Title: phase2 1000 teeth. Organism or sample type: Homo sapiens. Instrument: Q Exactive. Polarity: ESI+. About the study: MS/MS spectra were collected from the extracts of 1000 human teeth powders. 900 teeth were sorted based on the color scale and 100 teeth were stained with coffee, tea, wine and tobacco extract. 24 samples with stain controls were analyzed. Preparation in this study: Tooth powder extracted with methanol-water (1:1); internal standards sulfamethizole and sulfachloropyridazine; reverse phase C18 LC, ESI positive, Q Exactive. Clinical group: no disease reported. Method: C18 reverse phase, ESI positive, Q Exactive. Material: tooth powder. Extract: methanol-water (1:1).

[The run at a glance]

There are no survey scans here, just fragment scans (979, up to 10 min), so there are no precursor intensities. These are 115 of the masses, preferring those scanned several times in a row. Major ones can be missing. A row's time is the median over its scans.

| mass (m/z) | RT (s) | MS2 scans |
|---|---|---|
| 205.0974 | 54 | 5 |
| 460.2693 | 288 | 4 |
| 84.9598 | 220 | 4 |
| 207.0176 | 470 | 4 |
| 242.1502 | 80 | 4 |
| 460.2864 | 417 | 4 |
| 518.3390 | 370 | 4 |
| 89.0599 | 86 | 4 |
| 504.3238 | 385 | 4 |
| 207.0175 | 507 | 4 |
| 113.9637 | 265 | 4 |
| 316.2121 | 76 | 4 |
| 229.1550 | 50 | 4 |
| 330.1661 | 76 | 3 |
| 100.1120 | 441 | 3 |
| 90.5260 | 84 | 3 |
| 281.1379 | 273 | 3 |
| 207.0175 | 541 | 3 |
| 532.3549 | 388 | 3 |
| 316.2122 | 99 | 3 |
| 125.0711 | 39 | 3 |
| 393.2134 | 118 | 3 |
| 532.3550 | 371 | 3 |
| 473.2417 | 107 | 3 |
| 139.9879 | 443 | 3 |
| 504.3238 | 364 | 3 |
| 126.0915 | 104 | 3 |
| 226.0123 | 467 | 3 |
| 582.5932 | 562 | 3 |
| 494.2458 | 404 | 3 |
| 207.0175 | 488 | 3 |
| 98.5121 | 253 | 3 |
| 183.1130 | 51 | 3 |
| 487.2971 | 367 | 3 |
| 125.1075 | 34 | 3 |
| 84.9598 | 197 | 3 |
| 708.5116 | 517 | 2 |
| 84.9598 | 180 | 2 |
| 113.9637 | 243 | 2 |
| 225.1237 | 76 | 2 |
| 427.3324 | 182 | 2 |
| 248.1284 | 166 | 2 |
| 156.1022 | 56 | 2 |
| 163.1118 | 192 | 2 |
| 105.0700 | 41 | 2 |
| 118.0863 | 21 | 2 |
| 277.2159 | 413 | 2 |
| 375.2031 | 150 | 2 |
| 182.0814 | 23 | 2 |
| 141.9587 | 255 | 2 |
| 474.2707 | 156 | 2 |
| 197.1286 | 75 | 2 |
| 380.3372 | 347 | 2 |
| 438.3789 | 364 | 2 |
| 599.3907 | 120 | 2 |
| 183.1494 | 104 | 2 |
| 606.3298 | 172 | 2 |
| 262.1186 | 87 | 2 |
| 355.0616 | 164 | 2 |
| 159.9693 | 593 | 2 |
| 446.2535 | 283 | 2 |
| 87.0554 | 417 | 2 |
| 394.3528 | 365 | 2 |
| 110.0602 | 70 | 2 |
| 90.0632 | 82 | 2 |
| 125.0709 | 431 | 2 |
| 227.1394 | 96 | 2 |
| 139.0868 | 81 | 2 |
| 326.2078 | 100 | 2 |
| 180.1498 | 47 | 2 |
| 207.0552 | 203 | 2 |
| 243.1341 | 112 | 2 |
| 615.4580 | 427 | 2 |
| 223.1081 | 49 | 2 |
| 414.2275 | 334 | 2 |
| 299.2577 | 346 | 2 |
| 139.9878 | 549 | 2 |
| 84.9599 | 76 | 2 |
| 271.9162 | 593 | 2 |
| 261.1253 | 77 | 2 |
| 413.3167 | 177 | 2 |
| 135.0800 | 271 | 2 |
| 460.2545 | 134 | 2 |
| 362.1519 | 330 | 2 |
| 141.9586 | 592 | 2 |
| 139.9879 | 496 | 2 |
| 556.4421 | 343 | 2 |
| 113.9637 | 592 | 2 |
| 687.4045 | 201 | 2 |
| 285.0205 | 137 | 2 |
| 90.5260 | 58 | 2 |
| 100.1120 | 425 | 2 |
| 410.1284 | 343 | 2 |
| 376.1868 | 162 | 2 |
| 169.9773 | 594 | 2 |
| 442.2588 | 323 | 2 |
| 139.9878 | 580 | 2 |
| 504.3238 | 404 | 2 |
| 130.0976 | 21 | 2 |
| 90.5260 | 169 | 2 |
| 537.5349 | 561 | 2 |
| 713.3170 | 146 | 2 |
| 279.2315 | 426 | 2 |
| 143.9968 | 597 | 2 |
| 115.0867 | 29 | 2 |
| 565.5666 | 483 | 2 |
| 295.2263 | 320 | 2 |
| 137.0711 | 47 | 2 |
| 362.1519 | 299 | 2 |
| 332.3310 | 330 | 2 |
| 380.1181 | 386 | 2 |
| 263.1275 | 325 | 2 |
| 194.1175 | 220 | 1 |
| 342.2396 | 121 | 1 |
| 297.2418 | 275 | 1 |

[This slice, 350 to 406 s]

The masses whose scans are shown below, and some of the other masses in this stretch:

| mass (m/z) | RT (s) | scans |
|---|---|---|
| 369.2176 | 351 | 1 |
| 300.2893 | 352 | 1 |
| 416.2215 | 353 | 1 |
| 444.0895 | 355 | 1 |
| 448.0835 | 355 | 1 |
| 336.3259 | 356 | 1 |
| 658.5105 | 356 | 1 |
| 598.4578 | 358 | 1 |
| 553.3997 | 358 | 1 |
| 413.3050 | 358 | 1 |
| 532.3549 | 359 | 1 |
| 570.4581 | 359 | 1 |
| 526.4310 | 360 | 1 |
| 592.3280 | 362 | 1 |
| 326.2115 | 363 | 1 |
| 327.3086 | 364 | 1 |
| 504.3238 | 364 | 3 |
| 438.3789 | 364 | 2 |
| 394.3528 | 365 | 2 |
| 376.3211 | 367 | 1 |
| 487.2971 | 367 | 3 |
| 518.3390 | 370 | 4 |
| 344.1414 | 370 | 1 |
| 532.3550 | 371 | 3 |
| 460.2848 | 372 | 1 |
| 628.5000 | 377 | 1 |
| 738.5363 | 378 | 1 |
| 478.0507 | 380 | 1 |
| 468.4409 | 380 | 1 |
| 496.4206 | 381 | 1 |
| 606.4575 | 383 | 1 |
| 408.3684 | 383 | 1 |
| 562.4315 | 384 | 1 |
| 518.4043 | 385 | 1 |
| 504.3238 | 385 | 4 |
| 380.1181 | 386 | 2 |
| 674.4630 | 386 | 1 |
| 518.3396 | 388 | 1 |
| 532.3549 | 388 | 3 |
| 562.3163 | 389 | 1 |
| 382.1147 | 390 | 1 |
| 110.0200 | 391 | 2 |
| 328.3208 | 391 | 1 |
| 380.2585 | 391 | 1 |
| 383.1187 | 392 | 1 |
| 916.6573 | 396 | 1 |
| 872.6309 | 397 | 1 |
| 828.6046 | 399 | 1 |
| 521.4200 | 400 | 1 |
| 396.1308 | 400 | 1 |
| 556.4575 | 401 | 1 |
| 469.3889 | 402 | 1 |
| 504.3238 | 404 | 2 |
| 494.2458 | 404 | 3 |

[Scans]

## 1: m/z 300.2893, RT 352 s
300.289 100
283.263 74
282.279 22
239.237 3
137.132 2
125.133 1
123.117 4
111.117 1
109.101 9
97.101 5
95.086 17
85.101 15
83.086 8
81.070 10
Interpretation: Likely Palmitoylethanolamide, CCCCCCCCCCCCCCCC(=O)NCCO or a close isomer (C18H37NO2, [M+H]+). Estimated probability 0.76. Class: Organonitrogen compounds.
Fragment ions:
  300.289 C18H38NO2+ precursor
  283.263 C18H35O2+ (loss of NH3)
  282.279 C18H36NO+ (loss of H2O)
  239.237 C16H31O+ (loss of C2H7NO)
  123.117 C9H15+
  109.101 C8H13+
  97.101 C7H13+
  95.086 C7H11+
  85.101 C6H13+
  83.086 C6H11+
  81.070 C6H9+

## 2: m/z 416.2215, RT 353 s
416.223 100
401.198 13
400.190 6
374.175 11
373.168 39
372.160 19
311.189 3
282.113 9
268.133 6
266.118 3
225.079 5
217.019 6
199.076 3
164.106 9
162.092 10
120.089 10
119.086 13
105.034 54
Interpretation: Ion formula probably C27H30NO3+. Estimated probability 0.59.
Fragment ions:
  416.223 C27H30NO3+ precursor
  401.198 C26H27NO3+•
  400.190 C26H26NO3+ (loss of CH4)
  374.175 C24H24NO3+ (loss of C3H6)
  373.168 C24H23NO3+•
  372.160 C24H22NO3+ (loss of C3H8)
  282.113 C17H16NO3+
  268.133 C17H18NO2+
  266.118 C17H16NO2+
  199.076 C13H11O2+
  164.106 C10H14NO+
  162.092 C10H12NO+
  119.086 C9H11+
  105.034 C7H5O+

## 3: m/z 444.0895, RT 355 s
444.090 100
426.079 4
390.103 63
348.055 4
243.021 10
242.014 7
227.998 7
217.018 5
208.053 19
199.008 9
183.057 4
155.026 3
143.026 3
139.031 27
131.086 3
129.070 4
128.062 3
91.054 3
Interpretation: Fragments with one fitting formula: 129.070 C10H9+. Ranked ion formulas (unconfirmed): C19H23ClNO7S+, score 0.10. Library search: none.

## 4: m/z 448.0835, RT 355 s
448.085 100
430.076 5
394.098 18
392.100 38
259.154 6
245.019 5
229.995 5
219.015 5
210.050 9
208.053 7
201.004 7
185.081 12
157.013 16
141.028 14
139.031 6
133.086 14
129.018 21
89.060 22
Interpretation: Fragments with one fitting formula: 89.060 C4H9O2+. Formula: undetermined. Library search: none.

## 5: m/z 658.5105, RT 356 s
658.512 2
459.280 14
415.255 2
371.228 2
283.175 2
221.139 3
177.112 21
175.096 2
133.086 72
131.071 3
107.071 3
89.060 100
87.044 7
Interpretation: Likely formula C33H68O11 ([M+NH4]+, ion C33H72NO11+). Estimated probability 0.78. Class: Organooxygen compounds.
Structure candidates for C33H68O11 [M+NH4]+, most likely first:
  C13-Alcohol-10-ethoxylate, CCCCCCCCCCCCCOCCOCCOCCOCCOCCOCCOCCOCCOCCOCCO, p=0.23
  CCCCCCCCCCCC(C)OCCOCCOCCOCCOCCOCCOCCOCCOCCOCCO, p=0.20
  CC(C)CCCCCCCCCCOCCOCCOCCOCCOCCOCCOCCOCCOCCOCCO, p=0.05
  other, p=0.52
Fragment ions:
  658.512 C33H72NO11+ precursor
  459.280 C20H43O11+
  177.112 C8H17O4+
  133.086 C6H13O3+
  89.060 C4H9O2+
  87.044 C4H7O2+

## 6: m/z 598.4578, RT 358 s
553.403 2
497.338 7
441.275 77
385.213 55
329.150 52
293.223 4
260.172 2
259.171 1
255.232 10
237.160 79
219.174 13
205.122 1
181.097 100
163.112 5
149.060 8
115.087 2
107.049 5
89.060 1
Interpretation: Ranked ion formulas (unconfirmed): C36H60N3O4+, score 0.22. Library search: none.

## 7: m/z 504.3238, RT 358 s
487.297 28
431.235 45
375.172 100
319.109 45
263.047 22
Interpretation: [M+NH4]+ of C29H43O4P; best candidate, uncertain: CC(C)(C)c1cc2c(c(C(C)(C)C)c1)OP(=O)(O)Oc1c(cc(C(C)(C)C)cc1C(C)(C)C)C2. Estimated probability 0.63.
Structure candidates for C29H43O4P [M+NH4]+, most likely first:
  CC(C)(C)c1cc2c(c(C(C)(C)C)c1)OP(=O)(O)Oc1c(cc(C(C)(C)C)cc1C(C)(C)C)C2, p=0.63
  other, p=0.37
Fragment ions:
  487.297 C29H44O4P+ (loss of NH3)
  431.235 C25H36O4P+ (loss of C4H11N)
  375.172 C21H28O4P+
  319.109 C17H20O4P+
  263.047 C13H12O4P+

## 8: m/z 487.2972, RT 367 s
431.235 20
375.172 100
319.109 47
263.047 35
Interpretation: Elutes with scan 7, and the two masses fit one molecule, C29H43O4P, as [M+NH4]+ there and [M+H]+ here. [M+H]+ of C29H43O4P; best candidate, uncertain: CC(C)(C)c1cc2c(c(C(C)(C)C)c1)OP(=O)(O)Oc1c(cc(C(C)(C)C)cc1C(C)(C)C)C2. Estimated probability 0.54. Class: Organic phosphoric acids and derivatives.
Structure candidates for C29H43O4P [M+H]+, most likely first:
  CC(C)(C)c1cc2c(c(C(C)(C)C)c1)OP(=O)(O)Oc1c(cc(C(C)(C)C)cc1C(C)(C)C)C2, p=0.54
  CC(C)(C)c1ccc2c(C(C)(C)C)c1Cc1c(C(C)(C)C)ccc(c1C(C)(C)C)OP(=O)(O)O2, p=0.04
  COP1(=O)Oc2c(cc(C(C)(C)C)cc2C(C)(C)C)-c2cc(C(C)(C)C)cc(C(C)(C)C)c2O1, p=0.04
  CC(C)(C)c1cc2c(c(C(C)(C)C)c1)Cc1c(cc(C(C)(C)C)cc1C(C)(C)C)OP(=O)(O)O2, p=0.04
  other, p=0.34
Fragment ions:
  431.235 C25H36O4P+ (loss of C4H8)
  375.172 C21H28O4P+
  319.109 C17H20O4P+
  263.047 C13H12O4P+

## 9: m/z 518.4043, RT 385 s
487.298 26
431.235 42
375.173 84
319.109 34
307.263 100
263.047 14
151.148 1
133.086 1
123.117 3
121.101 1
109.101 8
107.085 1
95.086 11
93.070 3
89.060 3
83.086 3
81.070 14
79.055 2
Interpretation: Ion formula probably C28H56NO7+. Much of the strong signal is not assigned to this ion.

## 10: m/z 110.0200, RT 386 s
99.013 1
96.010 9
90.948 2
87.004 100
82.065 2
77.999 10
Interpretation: Reads as inorganic or metal-containing ion. This scan alone may not settle the call. Estimated probability 0.90.

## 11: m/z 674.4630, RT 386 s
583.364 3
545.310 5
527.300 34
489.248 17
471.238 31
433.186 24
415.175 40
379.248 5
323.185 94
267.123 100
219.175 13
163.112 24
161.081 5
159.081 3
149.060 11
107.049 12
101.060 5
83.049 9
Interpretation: Likely CC(C)(C)c1cc(CCC(=O)OCC(CO)(CO)COC(=O)CCc2cc(C(C)(C)C)c(O)c(C(C)(C)C)c2)cc(C(C)(C)C)c1O (C39H60O8, [M+NH4]+). Estimated probability 0.77. Class: Benzene and substituted derivatives.
Structure candidates for C39H60O8 [M+NH4]+, most likely first:
  CC(C)(C)c1cc(CCC(=O)OCC(CO)(CO)COC(=O)CCc2cc(C(C)(C)C)c(O)c(C(C)(C)C)c2)cc(C(C)(C)C)c1O, p=0.77
  other, p=0.23
Fragment ions:
  545.310 C31H45O8+
  489.248 C27H37O8+
  433.186 C23H29O8+
  379.248 C22H35O5+
  323.185 C18H27O5+
  267.123 C14H19O5+
  219.175 C15H23O+ (*Cc1cc(C(C)(C)C)c(O)c(C(C)(C)C)c1)
  163.112 C11H15O+
  161.081 C7H13O4+
  149.060 C9H9O2+
  107.049 C7H7O+ hydroxybenzyl
  101.060 C5H9O2+
  83.049 C5H7O+

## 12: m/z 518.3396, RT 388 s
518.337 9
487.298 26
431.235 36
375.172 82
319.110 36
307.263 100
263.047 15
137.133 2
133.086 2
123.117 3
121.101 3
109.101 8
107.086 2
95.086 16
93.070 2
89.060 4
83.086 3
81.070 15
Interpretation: Neutral losses: CH5N to 487.298. Fragments with one fitting formula: 109.101 C8H13+, 95.086 C7H11+, 81.070 C6H9+. Ranked ion formulas (unconfirmed): C30H49NO4P+, score 0.20. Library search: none.

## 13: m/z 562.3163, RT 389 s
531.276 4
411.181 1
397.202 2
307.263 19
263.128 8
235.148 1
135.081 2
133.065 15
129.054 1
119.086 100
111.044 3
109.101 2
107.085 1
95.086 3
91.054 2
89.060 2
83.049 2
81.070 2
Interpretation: Ranked ion formulas (unconfirmed): C34H44NO6+, score 0.51. Assuming C34H44NO6+: assigned product ions: 307.263 C20H35O2+, 263.128 C15H19O4+, 133.065 C9H9O+, 119.086 C9H11+. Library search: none.

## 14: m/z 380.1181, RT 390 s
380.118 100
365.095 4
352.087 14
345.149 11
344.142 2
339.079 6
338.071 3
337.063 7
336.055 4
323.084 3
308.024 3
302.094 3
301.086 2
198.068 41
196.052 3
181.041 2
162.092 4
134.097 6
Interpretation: Neutral losses: C2H4 to 352.087. Ranked ion formulas (unconfirmed): C20H24Cl2NO2+, score 0.66. Top candidate: [M+H]+ of C20H23Cl2NO2. Assuming C20H24Cl2NO2+: fragment formulas: 352.087 C18H20Cl2NO2+, 344.142 C20H23ClNO2+, 338.071 C17H18Cl2NO2+, 336.055 C17H16Cl2NO2+, 308.024 C15H12Cl2NO2+, 302.094 C17H17ClNO2+, 198.068 C10H13ClNO+, 196.052 C10H11ClNO+, 162.092 C10H12NO+, 134.097 C9H12N+. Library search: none.

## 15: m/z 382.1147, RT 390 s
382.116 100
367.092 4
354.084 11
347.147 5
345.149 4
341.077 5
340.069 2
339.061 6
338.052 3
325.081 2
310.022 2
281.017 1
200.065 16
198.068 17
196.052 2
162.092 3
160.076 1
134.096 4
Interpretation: Neutral losses: C2H4 to 354.084, C3H6 to 340.069. Fragments with one fitting formula: 134.096 C9H12N+. Formula: undetermined. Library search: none.

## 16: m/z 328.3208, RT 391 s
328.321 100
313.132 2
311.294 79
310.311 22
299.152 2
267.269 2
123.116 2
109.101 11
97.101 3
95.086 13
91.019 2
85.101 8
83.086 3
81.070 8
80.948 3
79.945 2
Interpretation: Likely NAE 18:0, CCCCCCCCCCCCCCCCCC(=O)NCCO or a close isomer (C20H41NO2, [M+H]+). Estimated probability 0.82. Class: Organonitrogen compounds.
Fragment ions:
  328.321 C20H42NO2+ precursor
  311.294 C20H39O2+ (loss of NH3)
  310.311 C20H40NO+ (loss of H2O)
  109.101 C8H13+
  97.101 C7H13+
  95.086 C7H11+
  85.101 C6H13+
  81.070 C6H9+

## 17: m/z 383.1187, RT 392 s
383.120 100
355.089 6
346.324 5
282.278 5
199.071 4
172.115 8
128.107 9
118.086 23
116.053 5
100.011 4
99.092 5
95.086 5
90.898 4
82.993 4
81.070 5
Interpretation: Neutral losses: C2H4 to 355.089. Fragments with one fitting formula: 118.086 C5H12NO2+, 99.092 C5H11N2+, 95.086 C7H11+, 81.070 C6H9+. Formula: undetermined. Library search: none.

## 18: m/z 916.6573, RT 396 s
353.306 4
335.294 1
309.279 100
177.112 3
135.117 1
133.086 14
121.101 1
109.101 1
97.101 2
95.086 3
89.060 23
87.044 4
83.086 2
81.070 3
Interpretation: Likely CCCCCCCCC=CCCCCCCCC(=O)OCCOCCOCCOCCOCCOCCOCCOCCOCCOCCOCCOCCOCCOCCO or a close isomer (C46H90O16, [M+NH4]+). Estimated probability 0.75.
Fragment ions:
  353.306 C22H41O3+
  309.279 C20H37O2+
  133.086 C6H13O3+
  89.060 C4H9O2+

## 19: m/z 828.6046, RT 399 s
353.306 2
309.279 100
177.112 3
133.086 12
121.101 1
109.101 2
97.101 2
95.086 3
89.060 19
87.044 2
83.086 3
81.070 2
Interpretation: Tentatively CCCCCCCCC=CCCCCCCCC(=O)OCCOCCOCCOCCOCCOCCOCCOCCOCCOCCOCCOCCO or a related isomer (C42H82O14, [M+NH4]+). Estimated probability 0.68.
Fragment ions:
  309.279 C20H37O2+
  133.086 C6H13O3+
  89.060 C4H9O2+

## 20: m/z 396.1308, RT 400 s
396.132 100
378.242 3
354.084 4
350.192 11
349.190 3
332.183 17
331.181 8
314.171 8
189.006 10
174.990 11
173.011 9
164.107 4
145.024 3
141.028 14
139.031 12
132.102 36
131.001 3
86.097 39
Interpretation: Neutral losses: C3H6 to 354.084. Fragments with one fitting formula: 164.107 C10H14NO+, 86.097 C5H12N+. Formula: undetermined. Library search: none.

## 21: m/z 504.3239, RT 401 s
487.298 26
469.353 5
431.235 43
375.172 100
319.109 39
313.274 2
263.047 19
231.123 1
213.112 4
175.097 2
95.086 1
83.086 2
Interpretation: [M+NH4]+ of C29H43O4P; best candidate, uncertain: CC(C)(C)c1cc2c(c(C(C)(C)C)c1)OP(=O)(O)Oc1c(cc(C(C)(C)C)cc1C(C)(C)C)C2. Estimated probability 0.63.
Structure candidates for C29H43O4P [M+NH4]+, most likely first:
  CC(C)(C)c1cc2c(c(C(C)(C)C)c1)OP(=O)(O)Oc1c(cc(C(C)(C)C)cc1C(C)(C)C)C2, p=0.63
  other, p=0.37
Fragment ions:
  487.298 C29H44O4P+ (loss of NH3)
  431.235 C25H36O4P+ (loss of C4H11N)
  375.172 C21H28O4P+
  319.109 C17H20O4P+
  263.047 C13H12O4P+

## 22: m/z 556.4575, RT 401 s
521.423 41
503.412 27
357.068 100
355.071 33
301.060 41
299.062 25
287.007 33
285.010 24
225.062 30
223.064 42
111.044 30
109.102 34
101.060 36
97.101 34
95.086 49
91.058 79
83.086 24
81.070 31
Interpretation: Likely formula C32H58O6 ([M+NH4]+, ion C32H62NO6+). Estimated probability 0.94.
Fragment ions:
  521.423 C32H57O5+ (loss of H2O + NH3)
  503.412 C32H55O4+ (loss of 2 H2O + NH3)
  111.044 C6H7O2+
  109.102 C8H13+
  101.060 C5H9O2+
  97.101 C7H13+
  95.086 C7H11+
  83.086 C6H11+
  81.070 C6H9+

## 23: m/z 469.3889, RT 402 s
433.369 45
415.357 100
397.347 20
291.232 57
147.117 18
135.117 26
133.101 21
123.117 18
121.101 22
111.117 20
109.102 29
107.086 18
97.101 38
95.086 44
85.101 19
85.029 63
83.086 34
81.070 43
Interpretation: Ion formula probably C28H53O5+. This scan alone may not settle the call. Estimated probability 0.72.
Fragment ions:
  433.369 C28H49O3+ (loss of 2 H2O)
  415.357 C28H47O2+ (loss of 3 H2O)
  397.347 C28H45O+
  147.117 C11H15+
  135.117 C10H15+
  133.101 C10H13+
  123.117 C9H15+
  121.101 C9H13+
  111.117 C8H15+
  109.102 C8H13+
  107.086 C8H11+
  97.101 C7H13+
  95.086 C7H11+
  85.101 C6H13+
  85.029 C4H5O2+
  83.086 C6H11+
  81.070 C6H9+

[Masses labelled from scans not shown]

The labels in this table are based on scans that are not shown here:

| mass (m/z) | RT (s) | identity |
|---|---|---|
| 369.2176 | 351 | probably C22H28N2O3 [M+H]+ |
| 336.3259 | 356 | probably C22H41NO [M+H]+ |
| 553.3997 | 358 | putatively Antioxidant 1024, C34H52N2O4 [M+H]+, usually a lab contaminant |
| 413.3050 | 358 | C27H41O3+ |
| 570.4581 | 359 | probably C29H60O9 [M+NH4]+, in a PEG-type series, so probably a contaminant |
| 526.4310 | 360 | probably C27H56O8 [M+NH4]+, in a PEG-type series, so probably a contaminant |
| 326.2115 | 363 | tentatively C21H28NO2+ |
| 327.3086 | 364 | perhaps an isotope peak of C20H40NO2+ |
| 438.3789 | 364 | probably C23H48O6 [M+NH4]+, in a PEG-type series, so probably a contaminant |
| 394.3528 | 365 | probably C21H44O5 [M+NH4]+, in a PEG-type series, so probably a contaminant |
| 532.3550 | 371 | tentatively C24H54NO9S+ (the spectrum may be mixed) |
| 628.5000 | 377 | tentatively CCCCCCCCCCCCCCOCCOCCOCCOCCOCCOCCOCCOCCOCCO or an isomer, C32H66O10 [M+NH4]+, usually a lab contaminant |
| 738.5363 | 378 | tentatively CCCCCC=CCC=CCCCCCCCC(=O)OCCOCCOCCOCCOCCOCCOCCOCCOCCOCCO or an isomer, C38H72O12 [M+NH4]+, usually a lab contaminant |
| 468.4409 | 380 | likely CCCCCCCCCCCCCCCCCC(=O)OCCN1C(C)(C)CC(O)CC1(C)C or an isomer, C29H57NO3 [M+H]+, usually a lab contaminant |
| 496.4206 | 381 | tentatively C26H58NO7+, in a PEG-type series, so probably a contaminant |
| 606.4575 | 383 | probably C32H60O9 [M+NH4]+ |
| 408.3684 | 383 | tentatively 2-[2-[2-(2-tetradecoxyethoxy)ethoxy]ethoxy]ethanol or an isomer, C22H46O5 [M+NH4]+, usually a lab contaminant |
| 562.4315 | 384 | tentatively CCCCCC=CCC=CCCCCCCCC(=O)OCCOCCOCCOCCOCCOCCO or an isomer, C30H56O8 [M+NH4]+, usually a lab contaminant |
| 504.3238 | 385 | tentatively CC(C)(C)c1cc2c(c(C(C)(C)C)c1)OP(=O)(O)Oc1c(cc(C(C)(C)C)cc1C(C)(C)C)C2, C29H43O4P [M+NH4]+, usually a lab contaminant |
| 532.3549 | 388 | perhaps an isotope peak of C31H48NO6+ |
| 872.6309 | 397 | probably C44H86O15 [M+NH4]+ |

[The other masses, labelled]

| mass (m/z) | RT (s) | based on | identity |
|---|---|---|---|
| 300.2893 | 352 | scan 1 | likely Palmitoylethanolamide or an isomer, C18H37NO2 [M+H]+ |
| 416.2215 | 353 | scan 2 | tentatively C27H30NO3+ |
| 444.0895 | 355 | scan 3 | not assigned |
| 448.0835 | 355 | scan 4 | not assigned |
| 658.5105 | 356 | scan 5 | probably C33H68O11 [M+NH4]+ |
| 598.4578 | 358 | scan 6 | not assigned |
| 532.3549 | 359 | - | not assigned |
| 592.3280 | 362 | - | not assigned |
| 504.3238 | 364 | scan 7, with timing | probably [M+NH4]+ of the molecule that gives 487.2971 (C29H43O4P), usually a lab contaminant |
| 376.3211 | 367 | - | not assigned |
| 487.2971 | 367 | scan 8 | tentatively CC(C)(C)c1cc2c(c(C(C)(C)C)c1)OP(=O)(O)Oc1c(cc(C(C)(C)C)cc1C(C)(C)C)C2, C29H43O4P [M+H]+, usually a lab contaminant |
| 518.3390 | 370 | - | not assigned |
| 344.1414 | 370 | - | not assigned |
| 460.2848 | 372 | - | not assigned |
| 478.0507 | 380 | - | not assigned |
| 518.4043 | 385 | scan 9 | tentatively C28H56NO7+ (the spectrum may be mixed) |
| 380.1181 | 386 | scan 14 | not assigned |
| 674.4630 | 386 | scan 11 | likely CC(C)(C)c1cc(CCC(=O)OCC(CO)(CO)COC(=O)CCc2cc(C(C)(C)C)c(O)c(C(C)(C)C)c2)cc(C(C)(C)C)c1O, C39H60O8 [M+NH4]+, usually a lab contaminant |
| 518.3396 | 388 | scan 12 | not assigned |
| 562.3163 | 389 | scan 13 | not assigned |
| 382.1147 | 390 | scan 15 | not assigned |
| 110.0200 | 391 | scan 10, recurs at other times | probably an inorganic or metal-containing ion (perhaps background, or a peak's tail) |
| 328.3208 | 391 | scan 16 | likely NAE 18:0 or an isomer, C20H41NO2 [M+H]+ |
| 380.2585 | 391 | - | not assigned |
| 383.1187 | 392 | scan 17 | not assigned |
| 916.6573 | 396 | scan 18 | likely CCCCCCCCC=CCCCCCCCC(=O)OCCOCCOCCOCCOCCOCCOCCOCCOCCOCCOCCOCCOCCOCCO or an isomer, C46H90O16 [M+NH4]+, usually a lab contaminant |
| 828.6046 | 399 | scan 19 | tentatively CCCCCCCCC=CCCCCCCCC(=O)OCCOCCOCCOCCOCCOCCOCCOCCOCCOCCOCCOCCO or an isomer, C42H82O14 [M+NH4]+, usually a lab contaminant |
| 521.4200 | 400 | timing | probably [M+H-H2O]+ of the molecule that gives 556.4575 (C32H58O6) |
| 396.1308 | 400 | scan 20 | not assigned |
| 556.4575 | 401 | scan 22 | probably C32H58O6 [M+NH4]+ |
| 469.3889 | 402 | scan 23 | tentatively C28H53O5+ |
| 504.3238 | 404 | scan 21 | tentatively CC(C)(C)c1cc2c(c(C(C)(C)C)c1)OP(=O)(O)Oc1c(cc(C(C)(C)C)cc1C(C)(C)C)C2, C29H43O4P [M+NH4]+, usually a lab contaminant |
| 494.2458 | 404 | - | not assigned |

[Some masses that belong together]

- At 367 s, 2 masses probably come from one molecule, tentatively CC(C)(C)c1cc2c(c(C(C)(C)C)c1)OP(=O)(O)Oc1c(cc(C(C)(C)C)cc1C(C)(C)C)C2 (C29H43O4P), usually a lab contaminant: 487.2971 [M+H]+ and 504.3238 [M+NH4]+.
- At 401 s, 2 masses probably come from one molecule, C32H58O6: 556.4575 [M+NH4]+ and 521.4200 [M+H-H2O]+.